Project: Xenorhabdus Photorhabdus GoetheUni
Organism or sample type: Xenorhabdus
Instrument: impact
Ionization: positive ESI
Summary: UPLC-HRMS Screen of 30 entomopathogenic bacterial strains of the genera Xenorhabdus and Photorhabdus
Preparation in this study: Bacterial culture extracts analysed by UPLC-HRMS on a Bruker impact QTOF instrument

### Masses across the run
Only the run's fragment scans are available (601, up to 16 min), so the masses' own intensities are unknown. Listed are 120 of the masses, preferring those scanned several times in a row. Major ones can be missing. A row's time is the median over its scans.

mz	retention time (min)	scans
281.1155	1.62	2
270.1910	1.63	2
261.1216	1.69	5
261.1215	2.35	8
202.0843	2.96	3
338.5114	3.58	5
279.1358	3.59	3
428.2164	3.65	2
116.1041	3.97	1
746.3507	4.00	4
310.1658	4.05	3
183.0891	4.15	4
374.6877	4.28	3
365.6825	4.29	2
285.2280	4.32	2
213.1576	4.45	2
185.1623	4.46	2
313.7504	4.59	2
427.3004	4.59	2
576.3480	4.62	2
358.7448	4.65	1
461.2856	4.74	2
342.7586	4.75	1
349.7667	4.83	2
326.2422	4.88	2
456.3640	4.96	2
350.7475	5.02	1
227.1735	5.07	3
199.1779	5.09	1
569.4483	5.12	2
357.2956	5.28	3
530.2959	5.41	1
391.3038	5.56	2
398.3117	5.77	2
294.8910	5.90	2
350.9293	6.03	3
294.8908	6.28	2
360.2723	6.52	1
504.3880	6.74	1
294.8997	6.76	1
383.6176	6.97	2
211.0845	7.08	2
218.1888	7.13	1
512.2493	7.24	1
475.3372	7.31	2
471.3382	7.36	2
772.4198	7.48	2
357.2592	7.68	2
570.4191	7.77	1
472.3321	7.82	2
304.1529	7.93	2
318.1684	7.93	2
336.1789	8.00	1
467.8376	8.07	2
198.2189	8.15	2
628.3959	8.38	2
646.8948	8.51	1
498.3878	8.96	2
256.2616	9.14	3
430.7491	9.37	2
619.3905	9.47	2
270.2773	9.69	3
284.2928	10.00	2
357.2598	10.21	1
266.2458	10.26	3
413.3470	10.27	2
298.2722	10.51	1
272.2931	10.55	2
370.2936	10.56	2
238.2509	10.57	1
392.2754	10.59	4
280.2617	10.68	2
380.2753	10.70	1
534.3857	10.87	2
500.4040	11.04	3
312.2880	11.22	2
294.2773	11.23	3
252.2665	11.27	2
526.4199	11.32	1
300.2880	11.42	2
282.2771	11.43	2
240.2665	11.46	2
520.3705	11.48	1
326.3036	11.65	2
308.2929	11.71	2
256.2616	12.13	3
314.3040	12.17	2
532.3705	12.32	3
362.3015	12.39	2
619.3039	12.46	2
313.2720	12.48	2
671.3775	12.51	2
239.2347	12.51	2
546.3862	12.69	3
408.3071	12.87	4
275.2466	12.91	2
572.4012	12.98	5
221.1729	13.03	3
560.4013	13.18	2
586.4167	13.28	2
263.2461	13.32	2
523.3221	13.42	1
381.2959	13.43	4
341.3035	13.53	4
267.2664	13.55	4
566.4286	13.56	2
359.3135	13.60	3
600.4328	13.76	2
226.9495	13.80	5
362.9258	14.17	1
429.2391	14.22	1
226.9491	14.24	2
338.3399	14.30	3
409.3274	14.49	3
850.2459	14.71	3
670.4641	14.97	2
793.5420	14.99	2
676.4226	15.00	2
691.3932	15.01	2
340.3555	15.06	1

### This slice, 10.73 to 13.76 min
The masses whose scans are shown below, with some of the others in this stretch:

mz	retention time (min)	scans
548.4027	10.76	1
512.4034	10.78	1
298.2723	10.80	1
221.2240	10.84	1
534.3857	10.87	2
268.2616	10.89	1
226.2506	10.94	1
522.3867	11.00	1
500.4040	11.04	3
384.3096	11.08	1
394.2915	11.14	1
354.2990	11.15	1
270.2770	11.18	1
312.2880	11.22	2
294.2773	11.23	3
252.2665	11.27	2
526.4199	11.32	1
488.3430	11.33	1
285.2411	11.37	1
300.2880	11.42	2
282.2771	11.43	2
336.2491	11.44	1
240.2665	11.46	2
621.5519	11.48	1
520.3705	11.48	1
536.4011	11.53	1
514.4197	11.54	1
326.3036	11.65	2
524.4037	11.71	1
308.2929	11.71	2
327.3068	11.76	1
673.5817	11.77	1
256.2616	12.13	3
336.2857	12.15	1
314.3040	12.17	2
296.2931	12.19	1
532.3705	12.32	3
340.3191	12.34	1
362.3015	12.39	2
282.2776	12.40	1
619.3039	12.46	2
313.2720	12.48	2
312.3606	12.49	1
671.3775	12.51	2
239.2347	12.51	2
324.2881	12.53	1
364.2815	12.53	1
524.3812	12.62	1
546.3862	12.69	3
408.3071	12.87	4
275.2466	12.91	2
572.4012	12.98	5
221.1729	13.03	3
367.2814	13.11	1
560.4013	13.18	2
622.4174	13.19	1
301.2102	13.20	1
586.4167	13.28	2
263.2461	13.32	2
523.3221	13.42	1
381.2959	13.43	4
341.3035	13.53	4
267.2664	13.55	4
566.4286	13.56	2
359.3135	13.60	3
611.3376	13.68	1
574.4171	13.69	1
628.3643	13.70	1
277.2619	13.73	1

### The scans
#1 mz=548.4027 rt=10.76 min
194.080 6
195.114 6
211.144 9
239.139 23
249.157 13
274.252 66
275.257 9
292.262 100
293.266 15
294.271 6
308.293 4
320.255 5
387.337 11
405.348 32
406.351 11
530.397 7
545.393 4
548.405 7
Ranked ion formulas (unconfirmed): C29H59NO6P+ 0.46; C31H54N3O5+ 0.09. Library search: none.

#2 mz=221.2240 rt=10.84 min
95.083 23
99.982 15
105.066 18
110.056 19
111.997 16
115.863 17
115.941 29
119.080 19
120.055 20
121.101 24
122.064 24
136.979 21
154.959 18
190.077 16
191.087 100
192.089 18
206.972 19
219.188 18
By mass alone: 121.101 C9H13+. No formula scored well. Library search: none.

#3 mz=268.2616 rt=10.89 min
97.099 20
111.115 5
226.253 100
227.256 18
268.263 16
Composition C17H34NO+; not identified further. Confidence 0.98.
Peak assignments: 97.099 C7H13+ | 111.115 C8H15+ | 226.253 C15H32N+ | 268.263 C17H34NO+ (precursor)
Candidates for C17H33NO [M+H]+, with the chance of each: CCCCC=CCCCCCCCCCNC(C)=O (in silico): 10% | other: 90%

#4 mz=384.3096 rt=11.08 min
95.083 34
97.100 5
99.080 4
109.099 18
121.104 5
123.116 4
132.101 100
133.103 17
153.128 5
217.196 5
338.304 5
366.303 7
Tentative composition C22H42NO4+. Confidence 0.89.
Peak assignments: 95.083 C7H11+ | 97.100 C7H13+ | 99.080 C6H11O+ | 109.099 C8H13+ | 123.116 C9H15+ | 132.101 C6H14NO2+ | 338.304 C21H40NO2+

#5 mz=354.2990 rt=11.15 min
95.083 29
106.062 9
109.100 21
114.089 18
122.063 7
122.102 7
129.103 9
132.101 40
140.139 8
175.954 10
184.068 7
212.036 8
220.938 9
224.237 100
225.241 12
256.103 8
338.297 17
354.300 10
Tentative composition C21H40NO3+. Confidence 0.61.
Peak assignments: 106.062 C7H8N+ | 109.100 C8H13+ | 114.089 C6H12NO+ | 132.101 C6H14NO2+ | 224.237 C15H30N+ | 354.300 C21H40NO3+ (precursor)

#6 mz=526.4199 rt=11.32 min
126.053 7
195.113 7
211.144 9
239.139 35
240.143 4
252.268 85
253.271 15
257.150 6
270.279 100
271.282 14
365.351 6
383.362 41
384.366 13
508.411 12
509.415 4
Losses from the precursor: H2O to 508.411. Ranked ion formulas (unconfirmed): C29H56N3O5+ 0.37. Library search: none.

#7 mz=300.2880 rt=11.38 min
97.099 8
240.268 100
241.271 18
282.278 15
Ion C18H38NO2+, likely [M+H]+ of C18H37NO2; structure open. Confidence 0.98.
Peak assignments: 97.099 C7H13+ | 240.268 C16H34N+ | 282.278 C18H36NO+
Candidates for C18H37NO2 [M+H]+, with the chance of each: N-[(2S,3R)-3-hydroxyhexadecan-2-yl]acetamide, CCCCCCCCCCCCCC(O)C(C)NC(C)=O: 22% | N-(16-hydroxyhexadecyl)acetamide, CC(=O)NCCCCCCCCCCCCCCCCO: 18% | N-(2-hydroxyhexadecan-6-yl)acetamide, CCCCCCCCCCC(CCCC(C)O)NC(C)=O: 3% | other: 57%

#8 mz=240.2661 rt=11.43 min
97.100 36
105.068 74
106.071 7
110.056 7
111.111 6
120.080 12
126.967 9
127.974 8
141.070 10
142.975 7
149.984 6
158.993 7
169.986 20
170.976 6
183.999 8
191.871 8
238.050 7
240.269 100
By mass alone: 97.100 C7H13+. Ranked ion formulas (unconfirmed): C16H34N+ 0.10. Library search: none.

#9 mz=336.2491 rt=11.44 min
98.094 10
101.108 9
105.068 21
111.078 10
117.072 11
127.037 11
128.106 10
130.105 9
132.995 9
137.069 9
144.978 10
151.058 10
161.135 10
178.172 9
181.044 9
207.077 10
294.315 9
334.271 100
Composition C18H35NNaO3+; not identified further. This ion alone may not settle the call. Some main peaks are unassigned, so the spectrum may be mixed.

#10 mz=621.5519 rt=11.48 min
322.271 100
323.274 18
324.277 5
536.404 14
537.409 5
Appears at about the same time as scan 7, and together they fit one molecule, C18H37NO2, as [M+H]+ there and [2M+Na]+ here. The ion is then C36H74N2NaO4+.

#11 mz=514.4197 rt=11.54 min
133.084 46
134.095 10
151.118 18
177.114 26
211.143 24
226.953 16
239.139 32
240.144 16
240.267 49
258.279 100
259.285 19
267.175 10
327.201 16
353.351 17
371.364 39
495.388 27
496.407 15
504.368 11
Losses from the precursor: H2O to 496.407. Ranked ion formulas (unconfirmed): C28H56N3O5+ 0.08. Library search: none.

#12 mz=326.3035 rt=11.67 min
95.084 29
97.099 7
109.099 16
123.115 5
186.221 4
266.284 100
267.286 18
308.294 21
Tentative composition C20H40NO2+. Confidence 0.79.
Peak assignments: 95.084 C7H11+ | 97.099 C7H13+ | 109.099 C8H13+ | 123.115 C9H15+ | 186.221 C12H28N+ | 266.284 C18H36N+ | 308.294 C20H38NO+

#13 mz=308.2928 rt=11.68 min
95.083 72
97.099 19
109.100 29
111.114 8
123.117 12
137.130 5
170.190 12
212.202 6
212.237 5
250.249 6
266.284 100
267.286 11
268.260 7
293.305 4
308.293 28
Composition C20H38NO+; not identified further. Confidence 0.99.
Peak assignments: 95.083 C7H11+ | 97.099 C7H13+ | 109.100 C8H13+ | 123.117 C9H15+ | 137.130 C10H17+ | 170.190 C11H24N+ | 212.237 C14H30N+ | 250.249 C17H32N+ | 266.284 C18H36N+ | 268.260 C17H34NO+ | 308.293 C20H38NO+ (precursor)
Candidates for C20H37NO [M+H]+, with the chance of each: N-[(9Z,12Z)-octadeca-9,12-dienyl]acetamide, CCCCCC=CCC=CCCCCCCCCNC(C)=O: 11% | 1-(5-methyl-4-tridecyl-2,3-dihydropyrrol-1-yl)ethanone, CCCCCCCCCCCCCC1=C(C)N(C(C)=O)CC1: 6% | other: 83%

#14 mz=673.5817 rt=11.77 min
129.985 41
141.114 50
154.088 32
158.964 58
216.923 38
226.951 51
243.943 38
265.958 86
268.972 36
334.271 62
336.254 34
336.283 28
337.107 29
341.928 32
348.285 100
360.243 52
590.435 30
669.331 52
Tentative composition C40H78N2NaO4+. This ion alone may not settle the call. Some main peaks are unassigned, so the spectrum may be mixed.

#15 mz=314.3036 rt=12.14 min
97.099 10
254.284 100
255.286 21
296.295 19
Ion C19H40NO2+, likely [M+H]+ of C19H39NO2; structure open. Confidence 0.99. Likely class: Carboxylic acids and derivatives.
Peak assignments: 97.099 C7H13+ | 254.284 C17H36N+ | 296.295 C19H38NO+
Candidates for C19H39NO2 [M+H]+, with the chance of each: CCCCCCCCCCCCCCC(O)C(C)NC(C)=O (in silico): 10% | other: 90%

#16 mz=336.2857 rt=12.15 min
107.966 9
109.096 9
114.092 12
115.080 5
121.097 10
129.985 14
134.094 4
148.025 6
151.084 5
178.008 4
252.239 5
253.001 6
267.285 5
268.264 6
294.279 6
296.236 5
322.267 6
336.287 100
Elutes with scan 15, and together they fit one molecule, C19H39NO2, as [M+H]+ there and [M+Na]+ here. The ion is then C19H39NNaO2+.

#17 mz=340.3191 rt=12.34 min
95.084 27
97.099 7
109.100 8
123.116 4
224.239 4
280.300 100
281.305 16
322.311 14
Ion C21H42NO2+, likely [M+H]+ of C21H41NO2; structure open. Confidence 0.95.
Peak assignments: 95.084 C7H11+ | 97.099 C7H13+ | 109.100 C8H13+ | 123.116 C9H15+ | 280.300 C19H38N+

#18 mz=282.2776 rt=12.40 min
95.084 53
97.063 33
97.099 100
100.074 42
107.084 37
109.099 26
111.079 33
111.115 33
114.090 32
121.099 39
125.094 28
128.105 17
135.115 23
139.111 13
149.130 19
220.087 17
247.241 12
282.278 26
Tentative: FA 18:1 amide (C18H35NO, [M+H]+).
Peak assignments: 95.084 C7H11+ | 97.063 C6H9O+ | 97.099 C7H13+ | 100.074 C5H10NO+ | 107.084 C8H11+ | 109.099 C8H13+ | 111.079 C7H11O+ | 111.115 C8H15+ | 114.090 C6H12NO+ | 121.099 C9H13+ | 125.094 C8H13O+ | 128.105 C7H14NO+ | 135.115 C10H15+ | 139.111 C9H15O+ | 149.130 C11H17+ | 247.241 C18H31+ | 282.278 C18H36NO+ (precursor)

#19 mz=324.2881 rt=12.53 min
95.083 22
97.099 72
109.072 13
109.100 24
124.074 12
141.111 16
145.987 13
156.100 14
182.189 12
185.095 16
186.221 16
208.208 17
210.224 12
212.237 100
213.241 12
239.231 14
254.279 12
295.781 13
Tentative composition C20H38NO2+. Confidence 0.86.
Peak assignments: 97.099 C7H13+ | 109.100 C8H13+ | 124.074 C7H10NO+ | 156.100 C8H14NO2+ | 182.189 C12H24N+ | 186.221 C12H28N+ | 212.237 C14H30N+

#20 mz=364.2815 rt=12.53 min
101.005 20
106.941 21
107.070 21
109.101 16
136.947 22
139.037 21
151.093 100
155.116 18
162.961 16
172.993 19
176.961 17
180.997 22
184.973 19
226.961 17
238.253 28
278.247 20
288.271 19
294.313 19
By mass alone: 109.101 C8H13+. No formula scored well. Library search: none.

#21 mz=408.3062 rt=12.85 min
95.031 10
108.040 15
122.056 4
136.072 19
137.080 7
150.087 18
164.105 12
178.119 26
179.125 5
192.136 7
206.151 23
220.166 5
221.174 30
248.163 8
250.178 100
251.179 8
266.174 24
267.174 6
Ranked ion formulas (unconfirmed): C24H42NO4+ 0.66. The first would be C24H41NO4 as [M+H]+. Assuming C24H42NO4+: fragment formulas: 266.174 C15H24NO3+, 250.178 C15H24NO2+, 248.163 C15H22NO2+, 221.174 C11H25O4+, 220.166 C14H22NO+, 206.151 C13H20NO+, 192.136 C12H18NO+, 164.105 C10H14NO+, 137.080 C5H13O4+, 95.031 C2H7O4+. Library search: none.

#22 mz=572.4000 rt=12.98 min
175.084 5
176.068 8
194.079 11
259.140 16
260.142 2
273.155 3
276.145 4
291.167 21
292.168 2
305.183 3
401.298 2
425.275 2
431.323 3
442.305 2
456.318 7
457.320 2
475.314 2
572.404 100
No formula scored well. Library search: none.

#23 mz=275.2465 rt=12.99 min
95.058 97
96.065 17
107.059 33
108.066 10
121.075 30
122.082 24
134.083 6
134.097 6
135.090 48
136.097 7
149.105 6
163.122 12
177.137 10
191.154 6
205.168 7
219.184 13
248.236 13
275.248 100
Tentative composition C18H31N2+. Confidence 0.82.
Peak assignments: 95.058 C5H7N2+ | 107.059 C6H7N2+ | 121.075 C7H9N2+ | 135.090 C8H11N2+ | 149.105 C9H13N2+ | 163.122 C10H15N2+ | 177.137 C11H17N2+ | 191.154 C12H19N2+ | 205.168 C13H21N2+ | 219.184 C14H23N2+ | 248.236 C17H30N+ | 275.248 C18H31N2+ (precursor)

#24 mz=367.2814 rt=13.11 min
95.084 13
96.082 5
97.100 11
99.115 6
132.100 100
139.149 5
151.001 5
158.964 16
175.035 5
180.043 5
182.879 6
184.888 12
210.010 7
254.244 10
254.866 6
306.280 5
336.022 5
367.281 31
By mass alone: 99.115 C7H15+, 97.100 C7H13+, 96.082 C6H10N+. No formula scored well. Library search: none.

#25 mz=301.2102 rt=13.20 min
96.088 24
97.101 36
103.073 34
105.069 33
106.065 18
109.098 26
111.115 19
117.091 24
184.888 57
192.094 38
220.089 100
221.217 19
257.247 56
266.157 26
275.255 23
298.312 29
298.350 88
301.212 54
By mass alone: 111.115 C8H15+, 97.101 C7H13+. No formula scored well. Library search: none.

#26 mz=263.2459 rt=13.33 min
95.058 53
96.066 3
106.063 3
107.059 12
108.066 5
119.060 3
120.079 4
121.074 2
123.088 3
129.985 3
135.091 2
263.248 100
Ion C17H31N2+, likely [M+H]+ of C17H30N2; structure open. This scan alone may not settle the call. Confidence 0.74.
Peak assignments: 95.058 C5H7N2+ | 106.063 C7H8N+ | 107.059 C6H7N2+ | 120.079 C8H10N+ | 121.074 C7H9N2+ | 135.091 C8H11N2+ | 263.248 C17H31N2+ (precursor)

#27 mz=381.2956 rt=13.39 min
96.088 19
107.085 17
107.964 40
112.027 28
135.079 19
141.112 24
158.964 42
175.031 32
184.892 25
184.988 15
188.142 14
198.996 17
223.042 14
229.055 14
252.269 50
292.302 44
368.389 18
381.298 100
Tentative composition C21H42NaO4+. This ion alone may not settle the call. Some main peaks are unassigned, so the spectrum may be mixed.

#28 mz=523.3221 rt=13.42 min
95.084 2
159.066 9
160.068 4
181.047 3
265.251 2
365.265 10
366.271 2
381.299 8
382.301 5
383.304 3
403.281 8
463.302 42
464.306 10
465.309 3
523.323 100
Tentatively 2,3-diacetyloxypropyl 12-acetyloxyoctadecanoate, CCCCCCC(CCCCCCCCCCC(=O)OCC(COC(C)=O)OC(C)=O)OC(C)=O or a related isomer (C27H48O8, [M+Na]+). Confidence 0.51.
Peak assignments: 265.251 C18H33O+ | 381.299 C23H41O4+ | 523.323 C27H48NaO8+ (precursor)
Candidates for C27H48O8 [M+Na]+, with the chance of each: 2,3-diacetyloxypropyl 12-acetyloxyoctadecanoate, CCCCCCC(CCCCCCCCCCC(=O)OCC(COC(C)=O)OC(C)=O)OC(C)=O: 37% | 1,3-diacetyloxypropan-2-yl 12-acetyloxyoctadecanoate, CCCCCCC(CCCCCCCCCCC(=O)OC(COC(C)=O)COC(C)=O)OC(C)=O: 7% | CCCCCCCC(CCCCCCCCCC(=O)OCC(COC(C)=O)OC(C)=O)OC(C)=O: 6% | 2,3-diacetyloxypropyl 3-acetyloxyoctadecanoate, CCCCCCCCCCCCCCCC(CC(=O)OCC(COC(C)=O)OC(C)=O)OC(C)=O: 3% | other: 47%

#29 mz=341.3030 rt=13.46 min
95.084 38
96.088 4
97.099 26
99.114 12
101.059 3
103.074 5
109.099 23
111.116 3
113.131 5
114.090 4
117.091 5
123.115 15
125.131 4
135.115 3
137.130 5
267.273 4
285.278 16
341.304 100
Tentative composition C21H41O3+. Confidence 0.80.
Peak assignments: 95.084 C7H11+ | 97.099 C7H13+ | 99.114 C7H15+ | 101.059 C5H9O2+ | 103.074 C5H11O2+ | 109.099 C8H13+ | 111.116 C8H15+ | 113.131 C8H17+ | 117.091 C6H13O2+ | 123.115 C9H15+ | 125.131 C9H17+ | 135.115 C10H15+ | 137.130 C10H17+ | 285.278 C18H37O2+ | 341.304 C21H41O3+ (precursor)

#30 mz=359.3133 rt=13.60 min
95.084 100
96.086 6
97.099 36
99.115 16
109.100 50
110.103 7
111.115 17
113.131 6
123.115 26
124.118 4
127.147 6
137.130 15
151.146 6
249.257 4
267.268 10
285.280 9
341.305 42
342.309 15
Lipid MG 18:0 (C21H42O4, [M+H]+); chains and positions are not fixed. Confidence 0.90.
Peak assignments: 95.084 C7H11+ | 97.099 C7H13+ | 99.115 C7H15+ | 109.100 C8H13+ | 111.115 C8H15+ | 113.131 C8H17+ | 123.115 C9H15+ | 127.147 C9H19+ | 137.130 C10H17+ | 151.146 C11H19+ | 249.257 C18H33+ | 267.268 C18H35O+ | 341.305 C21H41O3+

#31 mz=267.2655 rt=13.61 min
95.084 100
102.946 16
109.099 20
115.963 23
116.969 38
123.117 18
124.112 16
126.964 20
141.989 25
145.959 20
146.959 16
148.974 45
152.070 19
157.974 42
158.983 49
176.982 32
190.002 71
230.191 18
Tentative composition C18H35O+. This scan alone may not settle the call. Some main peaks are unassigned, so the spectrum may be mixed.

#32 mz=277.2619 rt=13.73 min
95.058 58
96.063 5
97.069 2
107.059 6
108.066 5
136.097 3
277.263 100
Ranked ion formulas (unconfirmed): C18H33N2+ 0.43. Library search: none.

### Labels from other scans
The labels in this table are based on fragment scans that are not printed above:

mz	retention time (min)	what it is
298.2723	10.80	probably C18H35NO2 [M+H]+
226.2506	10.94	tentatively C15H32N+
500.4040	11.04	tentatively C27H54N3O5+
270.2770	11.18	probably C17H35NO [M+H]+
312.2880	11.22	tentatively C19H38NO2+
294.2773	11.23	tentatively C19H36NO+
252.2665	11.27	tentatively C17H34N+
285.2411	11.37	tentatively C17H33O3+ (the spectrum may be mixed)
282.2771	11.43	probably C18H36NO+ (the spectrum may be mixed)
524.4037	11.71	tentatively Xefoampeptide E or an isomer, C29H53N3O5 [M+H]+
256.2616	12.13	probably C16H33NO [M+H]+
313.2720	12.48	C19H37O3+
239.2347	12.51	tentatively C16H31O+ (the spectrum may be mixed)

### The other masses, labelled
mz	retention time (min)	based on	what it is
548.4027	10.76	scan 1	unlabelled
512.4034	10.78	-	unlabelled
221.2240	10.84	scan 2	unlabelled
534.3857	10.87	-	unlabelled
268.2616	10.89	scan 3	C17H34NO+
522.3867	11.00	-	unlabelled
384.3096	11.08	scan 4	tentatively C22H42NO4+
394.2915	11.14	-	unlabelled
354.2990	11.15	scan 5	tentatively C21H40NO3+
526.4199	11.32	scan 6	unlabelled
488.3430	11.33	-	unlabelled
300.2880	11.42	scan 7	probably C18H37NO2 [M+H]+
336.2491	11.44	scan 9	probably C18H35NNaO3+ (the spectrum may be mixed)
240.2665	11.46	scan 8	unlabelled
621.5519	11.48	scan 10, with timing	probably [2M+Na]+ of the molecule that gives 300.2880 (C18H37NO2)
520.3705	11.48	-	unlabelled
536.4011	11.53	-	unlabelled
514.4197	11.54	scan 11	unlabelled
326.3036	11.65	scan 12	tentatively C20H40NO2+
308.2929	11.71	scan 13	C20H38NO+
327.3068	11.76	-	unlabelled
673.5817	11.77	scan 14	tentatively C40H78N2NaO4+ (the spectrum may be mixed)
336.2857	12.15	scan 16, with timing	probably [M+Na]+ of the molecule that gives 314.3040 (C19H39NO2)
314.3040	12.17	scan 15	probably C19H39NO2 [M+H]+
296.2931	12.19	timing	probably [M+H-H2O]+ of the molecule that gives 314.3040 (C19H39NO2)
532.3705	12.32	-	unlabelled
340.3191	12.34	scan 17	probably C21H41NO2 [M+H]+
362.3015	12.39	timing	probably [M+Na]+ of the molecule that gives 340.3191 (C21H41NO2)
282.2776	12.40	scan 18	tentatively FA 18:1 amide or an isomer, C18H35NO [M+H]+, usually a lab contaminant
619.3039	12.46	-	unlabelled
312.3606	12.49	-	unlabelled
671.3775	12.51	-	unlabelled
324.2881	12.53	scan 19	tentatively C20H38NO2+
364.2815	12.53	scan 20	unlabelled
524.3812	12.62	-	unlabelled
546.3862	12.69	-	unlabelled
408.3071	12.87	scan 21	unlabelled
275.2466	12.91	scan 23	tentatively C18H31N2+
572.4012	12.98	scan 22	unlabelled
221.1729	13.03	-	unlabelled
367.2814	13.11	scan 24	unlabelled
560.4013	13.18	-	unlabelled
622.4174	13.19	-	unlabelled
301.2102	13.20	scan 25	unlabelled
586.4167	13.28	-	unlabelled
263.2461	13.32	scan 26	probably C17H30N2 [M+H]+
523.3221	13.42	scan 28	tentatively 2,3-diacetyloxypropyl 12-acetyloxyoctadecanoate or an isomer, C27H48O8 [M+Na]+
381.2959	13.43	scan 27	tentatively C21H42NaO4+ (the spectrum may be mixed)
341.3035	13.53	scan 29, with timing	probably [M+H-H2O]+ of the molecule that gives 359.3135 (MG 18:0)
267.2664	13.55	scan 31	tentatively C18H35O+ (the spectrum may be mixed)
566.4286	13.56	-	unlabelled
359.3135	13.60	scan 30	MG 18:0, C21H42O4 [M+H]+
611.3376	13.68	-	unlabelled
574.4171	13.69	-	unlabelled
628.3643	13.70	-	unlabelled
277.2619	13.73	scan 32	unlabelled

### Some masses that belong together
- At 11.42 min, 2 masses probably come from one molecule, C18H37NO2: 300.2880 [M+H]+ and 621.5519 [2M+Na]+.
- At 12.17 min, 3 masses probably come from one molecule, C19H39NO2: 314.3040 [M+H]+, 336.2857 [M+Na]+ and 296.2931 [M+H-H2O]+.
- At 12.34 min, 2 masses probably come from one molecule, C21H41NO2: 340.3191 [M+H]+ and 362.3015 [M+Na]+.
- At 13.60 min, 2 masses probably come from one molecule, MG 18:0 (C21H42O4): 359.3135 [M+H]+ and 341.3035 [M+H-H2O]+.